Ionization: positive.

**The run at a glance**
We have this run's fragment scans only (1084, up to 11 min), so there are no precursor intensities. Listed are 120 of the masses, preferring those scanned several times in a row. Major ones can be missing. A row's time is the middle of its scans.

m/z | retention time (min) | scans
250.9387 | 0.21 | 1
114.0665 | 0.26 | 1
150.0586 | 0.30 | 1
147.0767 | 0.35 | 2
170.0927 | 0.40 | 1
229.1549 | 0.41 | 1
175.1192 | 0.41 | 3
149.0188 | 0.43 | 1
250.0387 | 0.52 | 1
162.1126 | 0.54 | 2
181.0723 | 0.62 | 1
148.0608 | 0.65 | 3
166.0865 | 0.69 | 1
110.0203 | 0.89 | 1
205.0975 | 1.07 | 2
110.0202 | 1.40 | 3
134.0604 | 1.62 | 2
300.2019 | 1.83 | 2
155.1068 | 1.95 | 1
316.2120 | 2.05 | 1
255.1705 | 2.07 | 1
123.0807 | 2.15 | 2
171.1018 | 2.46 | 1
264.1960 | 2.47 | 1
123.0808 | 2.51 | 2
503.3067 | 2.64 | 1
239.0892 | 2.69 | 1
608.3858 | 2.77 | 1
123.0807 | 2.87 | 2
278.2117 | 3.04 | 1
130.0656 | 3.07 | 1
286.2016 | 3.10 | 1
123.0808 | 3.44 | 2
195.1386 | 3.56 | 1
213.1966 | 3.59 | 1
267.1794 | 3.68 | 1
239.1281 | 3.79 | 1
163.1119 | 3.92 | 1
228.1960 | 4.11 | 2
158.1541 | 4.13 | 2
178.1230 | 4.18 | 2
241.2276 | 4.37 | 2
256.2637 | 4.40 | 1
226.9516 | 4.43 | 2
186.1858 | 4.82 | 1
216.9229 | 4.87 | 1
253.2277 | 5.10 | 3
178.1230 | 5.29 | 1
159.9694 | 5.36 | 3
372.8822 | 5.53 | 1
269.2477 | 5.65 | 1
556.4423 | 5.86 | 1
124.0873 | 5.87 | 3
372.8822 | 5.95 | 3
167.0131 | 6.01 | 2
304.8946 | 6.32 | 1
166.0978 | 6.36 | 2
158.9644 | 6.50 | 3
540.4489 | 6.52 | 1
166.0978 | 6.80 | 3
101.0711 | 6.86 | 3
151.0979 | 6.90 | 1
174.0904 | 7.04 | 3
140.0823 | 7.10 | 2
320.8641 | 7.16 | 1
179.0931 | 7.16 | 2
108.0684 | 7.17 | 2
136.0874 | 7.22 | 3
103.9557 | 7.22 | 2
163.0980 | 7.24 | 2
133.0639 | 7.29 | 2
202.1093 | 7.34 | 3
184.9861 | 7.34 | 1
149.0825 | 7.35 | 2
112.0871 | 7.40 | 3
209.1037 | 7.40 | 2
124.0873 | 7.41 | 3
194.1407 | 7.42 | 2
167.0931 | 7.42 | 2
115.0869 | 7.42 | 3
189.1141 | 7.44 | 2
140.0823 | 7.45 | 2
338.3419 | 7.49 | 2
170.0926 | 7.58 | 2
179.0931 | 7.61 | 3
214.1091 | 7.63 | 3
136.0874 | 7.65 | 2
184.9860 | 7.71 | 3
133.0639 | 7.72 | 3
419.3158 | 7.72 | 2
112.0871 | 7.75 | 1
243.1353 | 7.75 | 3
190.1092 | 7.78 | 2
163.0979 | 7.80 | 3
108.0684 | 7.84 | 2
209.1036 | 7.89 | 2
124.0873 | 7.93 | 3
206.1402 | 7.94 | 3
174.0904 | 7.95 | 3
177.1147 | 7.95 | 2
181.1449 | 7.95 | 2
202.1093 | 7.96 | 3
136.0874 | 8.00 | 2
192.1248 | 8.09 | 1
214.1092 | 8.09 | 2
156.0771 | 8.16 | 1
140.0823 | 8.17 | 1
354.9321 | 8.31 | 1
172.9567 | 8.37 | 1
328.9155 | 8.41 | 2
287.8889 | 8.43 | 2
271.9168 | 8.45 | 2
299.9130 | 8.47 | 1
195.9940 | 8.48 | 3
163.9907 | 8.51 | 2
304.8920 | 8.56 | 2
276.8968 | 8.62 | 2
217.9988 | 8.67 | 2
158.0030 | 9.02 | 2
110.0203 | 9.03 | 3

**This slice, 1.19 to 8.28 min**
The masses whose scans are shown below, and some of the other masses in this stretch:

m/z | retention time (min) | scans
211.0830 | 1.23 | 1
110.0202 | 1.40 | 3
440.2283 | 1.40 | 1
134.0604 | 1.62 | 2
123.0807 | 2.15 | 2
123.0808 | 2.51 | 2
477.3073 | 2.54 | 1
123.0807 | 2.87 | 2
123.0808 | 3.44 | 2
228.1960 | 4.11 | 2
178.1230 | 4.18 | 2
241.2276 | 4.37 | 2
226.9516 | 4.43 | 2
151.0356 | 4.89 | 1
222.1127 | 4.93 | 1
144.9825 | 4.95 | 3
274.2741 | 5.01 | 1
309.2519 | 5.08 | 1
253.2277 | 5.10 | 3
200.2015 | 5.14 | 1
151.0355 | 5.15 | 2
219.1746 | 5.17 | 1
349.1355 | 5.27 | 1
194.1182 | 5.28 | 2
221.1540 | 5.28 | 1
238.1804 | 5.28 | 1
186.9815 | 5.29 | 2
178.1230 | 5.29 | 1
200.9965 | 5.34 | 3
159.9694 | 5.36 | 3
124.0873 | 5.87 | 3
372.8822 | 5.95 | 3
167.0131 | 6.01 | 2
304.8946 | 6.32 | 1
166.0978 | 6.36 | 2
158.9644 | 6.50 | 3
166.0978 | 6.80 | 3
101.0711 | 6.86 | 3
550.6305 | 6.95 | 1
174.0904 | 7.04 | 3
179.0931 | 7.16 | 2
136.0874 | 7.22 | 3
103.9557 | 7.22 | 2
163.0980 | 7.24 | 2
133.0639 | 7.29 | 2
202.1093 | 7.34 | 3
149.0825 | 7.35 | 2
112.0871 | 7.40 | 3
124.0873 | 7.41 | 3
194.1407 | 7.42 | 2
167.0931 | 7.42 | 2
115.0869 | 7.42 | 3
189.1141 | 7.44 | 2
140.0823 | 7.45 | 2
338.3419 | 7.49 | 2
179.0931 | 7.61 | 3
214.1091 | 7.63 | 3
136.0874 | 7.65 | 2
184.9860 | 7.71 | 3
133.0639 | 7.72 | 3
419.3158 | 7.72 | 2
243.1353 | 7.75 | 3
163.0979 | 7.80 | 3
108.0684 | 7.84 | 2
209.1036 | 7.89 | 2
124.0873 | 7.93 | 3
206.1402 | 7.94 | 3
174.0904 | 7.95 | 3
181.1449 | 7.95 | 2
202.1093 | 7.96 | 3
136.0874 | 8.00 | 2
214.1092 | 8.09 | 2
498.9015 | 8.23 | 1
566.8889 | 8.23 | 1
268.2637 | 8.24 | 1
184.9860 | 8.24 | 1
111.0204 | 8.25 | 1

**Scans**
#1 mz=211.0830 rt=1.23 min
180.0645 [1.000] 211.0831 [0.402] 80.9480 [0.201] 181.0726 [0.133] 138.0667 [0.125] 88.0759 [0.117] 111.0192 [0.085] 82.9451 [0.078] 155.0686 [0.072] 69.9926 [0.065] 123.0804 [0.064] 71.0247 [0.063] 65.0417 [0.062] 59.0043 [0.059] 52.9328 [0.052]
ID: C8H11N4O3+; most likely C8H10N4O3 as [M+H]+. No structure assigned. (p = 0.84).
Fragment ions:
- m/z 69.9926 C2NO2+
- m/z 71.0247 C2H3N2O+
- m/z 111.0192 C4H3N2O2+
- m/z 138.0667 C6H8N3O+ (C2H3NO2 lost)
- m/z 180.0645 C7H8N4O2+•
- m/z 181.0726 C7H9N4O2+ (CH2O lost)
- m/z 211.0831 C8H11N4O3+ precursor
Possible structures for C8H10N4O3 [M+H]+ (probability):
- COn1c(=O)c2c(ncn2C)n(C)c1=O (in silico), p=0.15
- 1-methoxy-3,8-dimethyl-7H-purine-2,6-dione, COn1c(=O)c2[nH]c(C)nc2n(C)c1=O, p=0.07
- 6-methoxy-1,4-dimethylpyrazolo[4,5-d]pyrimidine-5,7-dione, COn1c(=O)c2c(cnn2C)n(C)c1=O, p=0.05
- none of these, p=0.73

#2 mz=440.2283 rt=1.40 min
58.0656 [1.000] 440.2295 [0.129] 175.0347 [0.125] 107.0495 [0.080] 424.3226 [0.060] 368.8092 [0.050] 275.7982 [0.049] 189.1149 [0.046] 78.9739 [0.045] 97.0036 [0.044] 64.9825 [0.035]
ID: [M+H]+ of C22H33NO8; a weak lead is CN(C)CC(c1ccc(OC2OC(C(=O)O)C(O)C(O)C2O)cc1)C1(O)CCCCC1 or something close to it. This scan alone may not settle the call. (p = 0.60).
Fragment ions:
- m/z 58.0656 C3H8N+
- m/z 107.0495 C7H7O+
- m/z 440.2295 C22H34NO8+ precursor

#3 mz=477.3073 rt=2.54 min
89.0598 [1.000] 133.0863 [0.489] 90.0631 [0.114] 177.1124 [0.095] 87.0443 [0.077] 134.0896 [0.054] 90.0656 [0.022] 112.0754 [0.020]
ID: Small ions: 133.0863 C6H13O3+, 89.0598 C4H9O2+, 87.0443 C4H7O2+. Candidate ion formulas, none certain: C25H41N4O5+, score 0.22; C24H45O9+, score 0.13.

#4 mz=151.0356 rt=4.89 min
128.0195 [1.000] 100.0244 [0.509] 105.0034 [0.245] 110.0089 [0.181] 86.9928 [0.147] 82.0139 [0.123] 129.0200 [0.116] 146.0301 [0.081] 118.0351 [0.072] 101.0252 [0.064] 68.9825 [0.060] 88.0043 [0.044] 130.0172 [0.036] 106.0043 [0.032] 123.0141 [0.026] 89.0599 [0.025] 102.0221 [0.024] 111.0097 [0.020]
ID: Likely magnesium adduct ion: MgC5H7N2O2+. (p = 0.79)

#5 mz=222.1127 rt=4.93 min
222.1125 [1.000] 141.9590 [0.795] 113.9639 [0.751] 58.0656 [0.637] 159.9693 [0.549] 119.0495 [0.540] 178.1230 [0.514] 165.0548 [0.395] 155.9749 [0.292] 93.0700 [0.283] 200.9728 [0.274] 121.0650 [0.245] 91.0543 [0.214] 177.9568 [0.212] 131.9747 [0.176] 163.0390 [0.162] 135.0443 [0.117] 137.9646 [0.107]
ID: Best ion formula, uncertain: C12H16NO3+. (p = 0.85).
Fragment ions:
- m/z 58.0656 C3H8N+
- m/z 91.0543 C7H7+
- m/z 93.0700 C7H9+
- m/z 119.0495 C8H7O+
- m/z 121.0650 C8H9O+
- m/z 135.0443 C8H7O2+ (C4H9NO lost)
- m/z 163.0390 C9H7O3+ (C3H9N lost)
- m/z 165.0548 C9H9O3+ (C3H7N lost)
- m/z 178.1230 C11H16NO+ (CO2 lost)
- m/z 222.1125 C12H16NO3+ precursor

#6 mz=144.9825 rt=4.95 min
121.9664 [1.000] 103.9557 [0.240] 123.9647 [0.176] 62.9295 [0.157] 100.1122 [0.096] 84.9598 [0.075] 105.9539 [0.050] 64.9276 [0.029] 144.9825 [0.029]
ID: Likely inorganic or metal-containing ion. (p = 0.80)

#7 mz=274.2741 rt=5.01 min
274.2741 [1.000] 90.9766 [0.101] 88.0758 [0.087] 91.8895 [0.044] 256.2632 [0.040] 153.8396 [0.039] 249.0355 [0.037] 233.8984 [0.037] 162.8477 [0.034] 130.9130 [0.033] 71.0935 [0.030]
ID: Ion formula C16H36NO2+; adduct and structure open.

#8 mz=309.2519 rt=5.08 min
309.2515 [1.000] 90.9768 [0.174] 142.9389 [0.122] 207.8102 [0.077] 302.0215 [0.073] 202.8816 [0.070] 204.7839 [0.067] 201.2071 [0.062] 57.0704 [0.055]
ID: Best ion formula, uncertain: C16H34N2NaO2+. This ion alone may not settle the call.

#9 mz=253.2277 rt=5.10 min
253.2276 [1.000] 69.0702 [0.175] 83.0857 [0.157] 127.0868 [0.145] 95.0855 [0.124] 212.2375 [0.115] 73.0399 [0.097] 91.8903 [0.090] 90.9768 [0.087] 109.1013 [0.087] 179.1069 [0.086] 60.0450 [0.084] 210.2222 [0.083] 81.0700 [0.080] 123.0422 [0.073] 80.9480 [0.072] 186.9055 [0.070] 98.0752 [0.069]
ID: Best ion formula, uncertain: C15H29N2O+. (p = 0.55).
Fragment ions:
- m/z 60.0450 C2H6NO+
- m/z 69.0702 C5H9+
- m/z 73.0399 C2H5N2O+
- m/z 81.0700 C6H9+
- m/z 83.0857 C6H11+
- m/z 95.0855 C7H11+
- m/z 109.1013 C8H13+
- m/z 127.0868 C6H11N2O+
- m/z 210.2222 C14H28N+ (HNCO lost)
- m/z 253.2276 C15H29N2O+ precursor
Possible structures (probability):
- CC1(C)C2CCC(C2)C1(C)NC(=O)C[N+](C)(C)C as [M]+, p=0.10
- CC(=CCCC(C)CC1N2CCCN1CC2)CO as [M+H]+ (in silico), p=0.05
- none of these, p=0.85

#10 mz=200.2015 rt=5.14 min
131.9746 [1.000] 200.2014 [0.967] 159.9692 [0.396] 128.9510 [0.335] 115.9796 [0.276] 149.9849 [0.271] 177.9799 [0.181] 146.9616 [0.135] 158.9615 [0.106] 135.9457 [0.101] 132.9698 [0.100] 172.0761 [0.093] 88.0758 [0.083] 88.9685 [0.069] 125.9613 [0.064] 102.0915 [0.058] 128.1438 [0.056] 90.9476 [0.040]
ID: Likely inorganic or metal-containing ion. (p = 0.80)

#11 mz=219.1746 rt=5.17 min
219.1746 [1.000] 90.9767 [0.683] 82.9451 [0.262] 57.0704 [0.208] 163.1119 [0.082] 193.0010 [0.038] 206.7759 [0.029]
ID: Best ion formula, uncertain: C15H23O+.

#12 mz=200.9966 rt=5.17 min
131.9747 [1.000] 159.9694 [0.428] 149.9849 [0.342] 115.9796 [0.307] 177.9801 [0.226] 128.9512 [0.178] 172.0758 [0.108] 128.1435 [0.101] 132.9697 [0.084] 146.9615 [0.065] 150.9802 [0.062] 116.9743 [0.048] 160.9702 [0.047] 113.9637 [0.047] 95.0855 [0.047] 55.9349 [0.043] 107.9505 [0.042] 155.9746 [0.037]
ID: Likely inorganic or metal-containing ion. (p = 0.80)

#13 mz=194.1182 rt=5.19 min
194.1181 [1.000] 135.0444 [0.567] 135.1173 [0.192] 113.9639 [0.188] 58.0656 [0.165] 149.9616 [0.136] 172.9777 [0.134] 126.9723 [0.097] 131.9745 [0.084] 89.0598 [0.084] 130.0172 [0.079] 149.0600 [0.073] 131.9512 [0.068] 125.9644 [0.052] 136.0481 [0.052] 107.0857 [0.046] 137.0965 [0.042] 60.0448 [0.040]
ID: C11H16NO2+; most likely C11H15NO2 as [M+H]+. No structure assigned. This scan alone may not settle the call. (p = 0.74).
Fragment ions:
- m/z 58.0656 C3H8N+
- m/z 60.0448 C2H6NO+
- m/z 107.0857 C8H11+ (C3H5NO2 lost)
- m/z 135.0444 C8H7O2+ (C3H9N lost)
- m/z 135.1173 C10H15+ (CHNO2 lost)
- m/z 137.0965 C9H13O+ (C2H3NO lost)
- m/z 149.0600 C9H9O2+ (C2H7N lost)
- m/z 194.1181 C11H16NO2+ precursor

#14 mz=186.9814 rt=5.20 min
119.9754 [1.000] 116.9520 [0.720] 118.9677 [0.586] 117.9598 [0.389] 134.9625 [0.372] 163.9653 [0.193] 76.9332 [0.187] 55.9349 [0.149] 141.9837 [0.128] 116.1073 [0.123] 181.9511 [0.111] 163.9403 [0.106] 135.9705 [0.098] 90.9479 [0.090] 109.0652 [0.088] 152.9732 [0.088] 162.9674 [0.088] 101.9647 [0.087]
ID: Likely inorganic or metal-containing ion. (p = 0.80)

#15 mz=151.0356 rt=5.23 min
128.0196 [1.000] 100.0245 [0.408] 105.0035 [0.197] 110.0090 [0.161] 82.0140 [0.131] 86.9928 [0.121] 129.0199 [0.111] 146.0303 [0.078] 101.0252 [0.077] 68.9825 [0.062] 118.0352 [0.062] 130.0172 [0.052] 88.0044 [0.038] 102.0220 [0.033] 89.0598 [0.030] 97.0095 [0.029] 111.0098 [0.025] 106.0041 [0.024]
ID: Likely magnesium adduct ion: MgC5H7N2O2+. (p = 0.79)

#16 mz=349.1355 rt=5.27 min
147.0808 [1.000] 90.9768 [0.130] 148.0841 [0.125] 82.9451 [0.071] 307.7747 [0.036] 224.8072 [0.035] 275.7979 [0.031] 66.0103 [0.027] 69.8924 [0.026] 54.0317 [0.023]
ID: Best ion formula, uncertain: C22H22O2P+.

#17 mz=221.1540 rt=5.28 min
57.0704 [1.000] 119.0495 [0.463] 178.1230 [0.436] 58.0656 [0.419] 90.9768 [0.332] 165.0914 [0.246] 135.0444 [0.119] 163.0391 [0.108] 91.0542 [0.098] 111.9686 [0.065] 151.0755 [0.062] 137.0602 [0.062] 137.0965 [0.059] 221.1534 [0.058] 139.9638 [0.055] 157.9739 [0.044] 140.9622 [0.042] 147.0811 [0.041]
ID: [M+H]+ of C14H20O2, probably 2,6-Di-tert-butyl-1,4-benzoquinone, CC(C)(C)C1=CC(=O)C=C(C(C)(C)C)C1=O. (p = 0.82).
Fragment ions:
- m/z 57.0704 C4H9+
- m/z 91.0542 C7H7+
- m/z 119.0495 C8H7O+
- m/z 135.0444 C8H7O2+ (C6H14 lost)
- m/z 137.0602 C8H9O2+ (C6H12 lost)
- m/z 137.0965 C9H13O+ (C5H8O lost)
- m/z 147.0811 C10H11O+ (C4H10O lost)
- m/z 151.0755 C9H11O2+ (C5H10 lost)
- m/z 165.0914 C10H13O2+ (C4H8 lost)
- m/z 221.1534 C14H21O2+ precursor
Possible structures for C14H20O2 [M+H]+ (probability):
- 2,6-Di-tert-butyl-1,4-benzoquinone, CC(C)(C)C1=CC(=O)C=C(C(C)(C)C)C1=O, p=0.82
- CC(C)(C)C1=CC(=O)C(C(C)(C)C)=CC1=O, p=0.07
- none of these, p=0.11

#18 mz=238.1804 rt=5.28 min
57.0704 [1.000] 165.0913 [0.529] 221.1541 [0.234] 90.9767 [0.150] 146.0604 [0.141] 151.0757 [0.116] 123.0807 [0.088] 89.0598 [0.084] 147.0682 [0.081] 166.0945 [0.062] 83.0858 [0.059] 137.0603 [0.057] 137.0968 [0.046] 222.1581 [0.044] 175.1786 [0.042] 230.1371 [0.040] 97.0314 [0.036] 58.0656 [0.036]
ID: Comes out with scan 17, and together they fit one molecule, C14H20O2, as [M+H]+ there and [M+NH4]+ here. [M+NH4]+ of C14H20O2; best candidate, uncertain: 2,6-Di-tert-butyl-1,4-benzoquinone, CC(C)(C)C1=CC(=O)C=C(C(C)(C)C)C1=O. (p = 0.62).
Fragment ions:
- m/z 57.0704 C4H9+
- m/z 83.0858 C6H11+
- m/z 123.0807 C8H11O+
- m/z 137.0603 C8H9O2+
- m/z 137.0968 C9H13O+
- m/z 151.0757 C9H11O2+ (C5H13N lost)
- m/z 165.0913 C10H13O2+ (C4H11N lost)
- m/z 221.1541 C14H21O2+ (NH3 lost)
Possible structures for C14H20O2 [M+NH4]+ (probability):
- 2,6-Di-tert-butyl-1,4-benzoquinone, CC(C)(C)C1=CC(=O)C=C(C(C)(C)C)C1=O, p=0.62
- CC(C)(C)C1=CC(=O)C(C(C)(C)C)=CC1=O, p=0.12
- none of these, p=0.26

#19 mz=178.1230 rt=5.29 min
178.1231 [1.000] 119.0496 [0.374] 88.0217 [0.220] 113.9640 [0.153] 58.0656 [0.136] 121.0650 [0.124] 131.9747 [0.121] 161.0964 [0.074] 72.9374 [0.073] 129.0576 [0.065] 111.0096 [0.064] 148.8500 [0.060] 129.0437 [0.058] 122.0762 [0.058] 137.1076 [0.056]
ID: C11H16NO+; most likely C11H15NO as [M+H]+. No structure assigned.

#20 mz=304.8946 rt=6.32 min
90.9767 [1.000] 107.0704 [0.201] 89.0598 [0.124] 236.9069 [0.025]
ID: Small ions: 89.0598 C4H9O2+.

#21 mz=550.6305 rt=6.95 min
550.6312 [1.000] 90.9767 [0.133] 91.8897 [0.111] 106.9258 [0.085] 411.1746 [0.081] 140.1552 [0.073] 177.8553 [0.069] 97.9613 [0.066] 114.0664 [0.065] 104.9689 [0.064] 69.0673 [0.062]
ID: Likely inorganic or metal-containing ion. (p = 0.65)

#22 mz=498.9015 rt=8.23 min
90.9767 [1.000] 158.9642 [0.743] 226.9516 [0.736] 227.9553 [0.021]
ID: Likely salt cluster ion. (p = 0.96)

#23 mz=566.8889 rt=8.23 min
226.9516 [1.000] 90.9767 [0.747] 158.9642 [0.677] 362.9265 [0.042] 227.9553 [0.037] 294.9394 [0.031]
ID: Likely salt cluster ion. (p = 0.80)

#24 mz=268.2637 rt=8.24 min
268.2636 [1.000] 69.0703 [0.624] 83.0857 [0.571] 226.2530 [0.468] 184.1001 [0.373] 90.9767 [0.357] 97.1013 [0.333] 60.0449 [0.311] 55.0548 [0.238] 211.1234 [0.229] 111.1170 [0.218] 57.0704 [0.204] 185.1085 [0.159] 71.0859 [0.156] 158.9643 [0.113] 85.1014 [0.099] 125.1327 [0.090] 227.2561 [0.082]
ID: Best ion formula, uncertain: C17H34NO+. (p = 0.88).
Fragment ions:
- m/z 55.0548 C4H7+
- m/z 57.0704 C4H9+
- m/z 60.0449 C2H6NO+
- m/z 69.0703 C5H9+
- m/z 71.0859 C5H11+
- m/z 83.0857 C6H11+
- m/z 85.1014 C6H13+
- m/z 97.1013 C7H13+
- m/z 111.1170 C8H15+
- m/z 125.1327 C9H17+
- m/z 226.2530 C15H32N+ (C2H2O lost)
- m/z 268.2636 C17H34NO+ precursor

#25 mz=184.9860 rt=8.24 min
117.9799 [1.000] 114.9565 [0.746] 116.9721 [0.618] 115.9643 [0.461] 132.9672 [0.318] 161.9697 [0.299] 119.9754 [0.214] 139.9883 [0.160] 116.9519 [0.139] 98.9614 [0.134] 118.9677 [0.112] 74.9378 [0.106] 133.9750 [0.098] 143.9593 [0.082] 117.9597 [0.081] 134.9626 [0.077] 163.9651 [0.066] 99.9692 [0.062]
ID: Likely inorganic or metal-containing ion. (p = 0.80)

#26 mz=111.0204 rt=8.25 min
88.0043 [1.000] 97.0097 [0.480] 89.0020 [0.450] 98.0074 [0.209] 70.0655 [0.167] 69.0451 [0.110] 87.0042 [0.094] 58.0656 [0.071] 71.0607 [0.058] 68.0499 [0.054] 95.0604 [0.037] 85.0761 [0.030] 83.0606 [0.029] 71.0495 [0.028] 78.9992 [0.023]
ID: Unknown.

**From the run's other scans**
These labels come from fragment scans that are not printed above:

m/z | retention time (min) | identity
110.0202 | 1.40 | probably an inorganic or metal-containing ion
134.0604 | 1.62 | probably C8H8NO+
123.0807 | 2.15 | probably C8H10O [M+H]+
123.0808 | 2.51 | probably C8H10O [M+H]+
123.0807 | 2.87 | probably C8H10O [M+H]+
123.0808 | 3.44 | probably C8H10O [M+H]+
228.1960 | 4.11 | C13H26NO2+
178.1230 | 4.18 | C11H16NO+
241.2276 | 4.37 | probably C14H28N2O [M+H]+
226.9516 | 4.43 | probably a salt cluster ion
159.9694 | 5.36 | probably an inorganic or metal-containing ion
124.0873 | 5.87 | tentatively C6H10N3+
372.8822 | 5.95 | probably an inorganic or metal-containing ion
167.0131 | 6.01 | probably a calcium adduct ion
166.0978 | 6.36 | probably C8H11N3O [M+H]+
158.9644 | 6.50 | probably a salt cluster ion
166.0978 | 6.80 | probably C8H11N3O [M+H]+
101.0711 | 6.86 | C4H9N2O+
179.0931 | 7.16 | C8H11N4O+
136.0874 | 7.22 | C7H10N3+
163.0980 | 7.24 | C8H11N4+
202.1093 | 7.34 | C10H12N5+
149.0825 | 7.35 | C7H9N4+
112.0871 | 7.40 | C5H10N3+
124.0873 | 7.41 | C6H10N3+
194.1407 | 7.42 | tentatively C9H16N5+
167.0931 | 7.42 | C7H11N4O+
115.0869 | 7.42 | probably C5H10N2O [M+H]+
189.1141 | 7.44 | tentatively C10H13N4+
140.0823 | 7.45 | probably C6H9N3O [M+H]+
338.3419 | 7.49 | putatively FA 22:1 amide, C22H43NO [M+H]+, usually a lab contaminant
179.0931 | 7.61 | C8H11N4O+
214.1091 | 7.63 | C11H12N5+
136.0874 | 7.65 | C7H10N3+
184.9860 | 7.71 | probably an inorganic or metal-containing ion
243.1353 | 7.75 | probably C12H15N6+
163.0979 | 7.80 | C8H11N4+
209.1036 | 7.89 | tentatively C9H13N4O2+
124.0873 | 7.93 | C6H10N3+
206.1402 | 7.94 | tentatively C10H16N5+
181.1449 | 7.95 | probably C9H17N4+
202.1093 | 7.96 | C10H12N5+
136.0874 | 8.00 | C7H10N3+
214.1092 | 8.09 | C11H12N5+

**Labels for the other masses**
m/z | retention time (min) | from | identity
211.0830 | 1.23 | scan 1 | probably C8H10N4O3 [M+H]+
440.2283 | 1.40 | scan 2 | tentatively CN(C)CC(c1ccc(OC2OC(C(=O)O)C(O)C(O)C2O)cc1)C1(O)CCCCC1 or an isomer, C22H33NO8 [M+H]+
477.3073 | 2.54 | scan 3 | no label
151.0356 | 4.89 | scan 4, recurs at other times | probably a magnesium adduct ion (perhaps background, or a peak's tail)
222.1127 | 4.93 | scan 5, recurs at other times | tentatively C12H16NO3+ (perhaps background, or a peak's tail)
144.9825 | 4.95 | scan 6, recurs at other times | probably an inorganic or metal-containing ion (perhaps background, or a peak's tail)
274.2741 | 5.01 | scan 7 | probably C16H36NO2+
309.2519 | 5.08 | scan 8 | tentatively C16H34N2NaO2+
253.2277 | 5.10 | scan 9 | tentatively C15H29N2O+
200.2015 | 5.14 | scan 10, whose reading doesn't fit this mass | no label
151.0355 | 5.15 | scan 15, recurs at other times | probably a magnesium adduct ion (perhaps background, or a peak's tail)
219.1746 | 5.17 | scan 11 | tentatively C15H23O+
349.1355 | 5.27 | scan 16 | tentatively C22H22O2P+
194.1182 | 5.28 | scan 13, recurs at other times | probably C11H15NO2 [M+H]+ (perhaps background, or a peak's tail)
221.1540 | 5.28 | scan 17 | likely 2,6-Di-tert-butyl-1,4-benzoquinone, C14H20O2 [M+H]+, usually a lab contaminant
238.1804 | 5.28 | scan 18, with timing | probably [M+NH4]+ of the molecule that gives 221.1540 (likely 2,6-Di-tert-butyl-1,4-benzoquinone), usually a lab contaminant
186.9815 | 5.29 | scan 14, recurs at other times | probably an inorganic or metal-containing ion (perhaps background, or a peak's tail)
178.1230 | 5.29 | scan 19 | probably C11H15NO [M+H]+
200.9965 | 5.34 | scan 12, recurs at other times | probably an inorganic or metal-containing ion (perhaps background, or a peak's tail)
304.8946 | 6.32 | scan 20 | no label
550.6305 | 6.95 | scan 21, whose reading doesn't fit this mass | no label
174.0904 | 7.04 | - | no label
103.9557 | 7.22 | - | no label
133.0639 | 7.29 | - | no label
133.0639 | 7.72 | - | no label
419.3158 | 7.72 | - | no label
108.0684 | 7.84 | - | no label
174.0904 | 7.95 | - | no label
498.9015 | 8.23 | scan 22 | probably a salt cluster ion
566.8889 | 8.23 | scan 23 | probably a salt cluster ion
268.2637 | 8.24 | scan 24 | tentatively C17H34NO+
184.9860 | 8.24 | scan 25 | probably an inorganic or metal-containing ion
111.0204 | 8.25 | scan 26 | no label

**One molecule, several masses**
- At 5.28 min, 2 masses probably come from one molecule, likely 2,6-Di-tert-butyl-1,4-benzoquinone (C14H20O2), usually a lab contaminant: 221.1540 [M+H]+ and 238.1804 [M+NH4]+.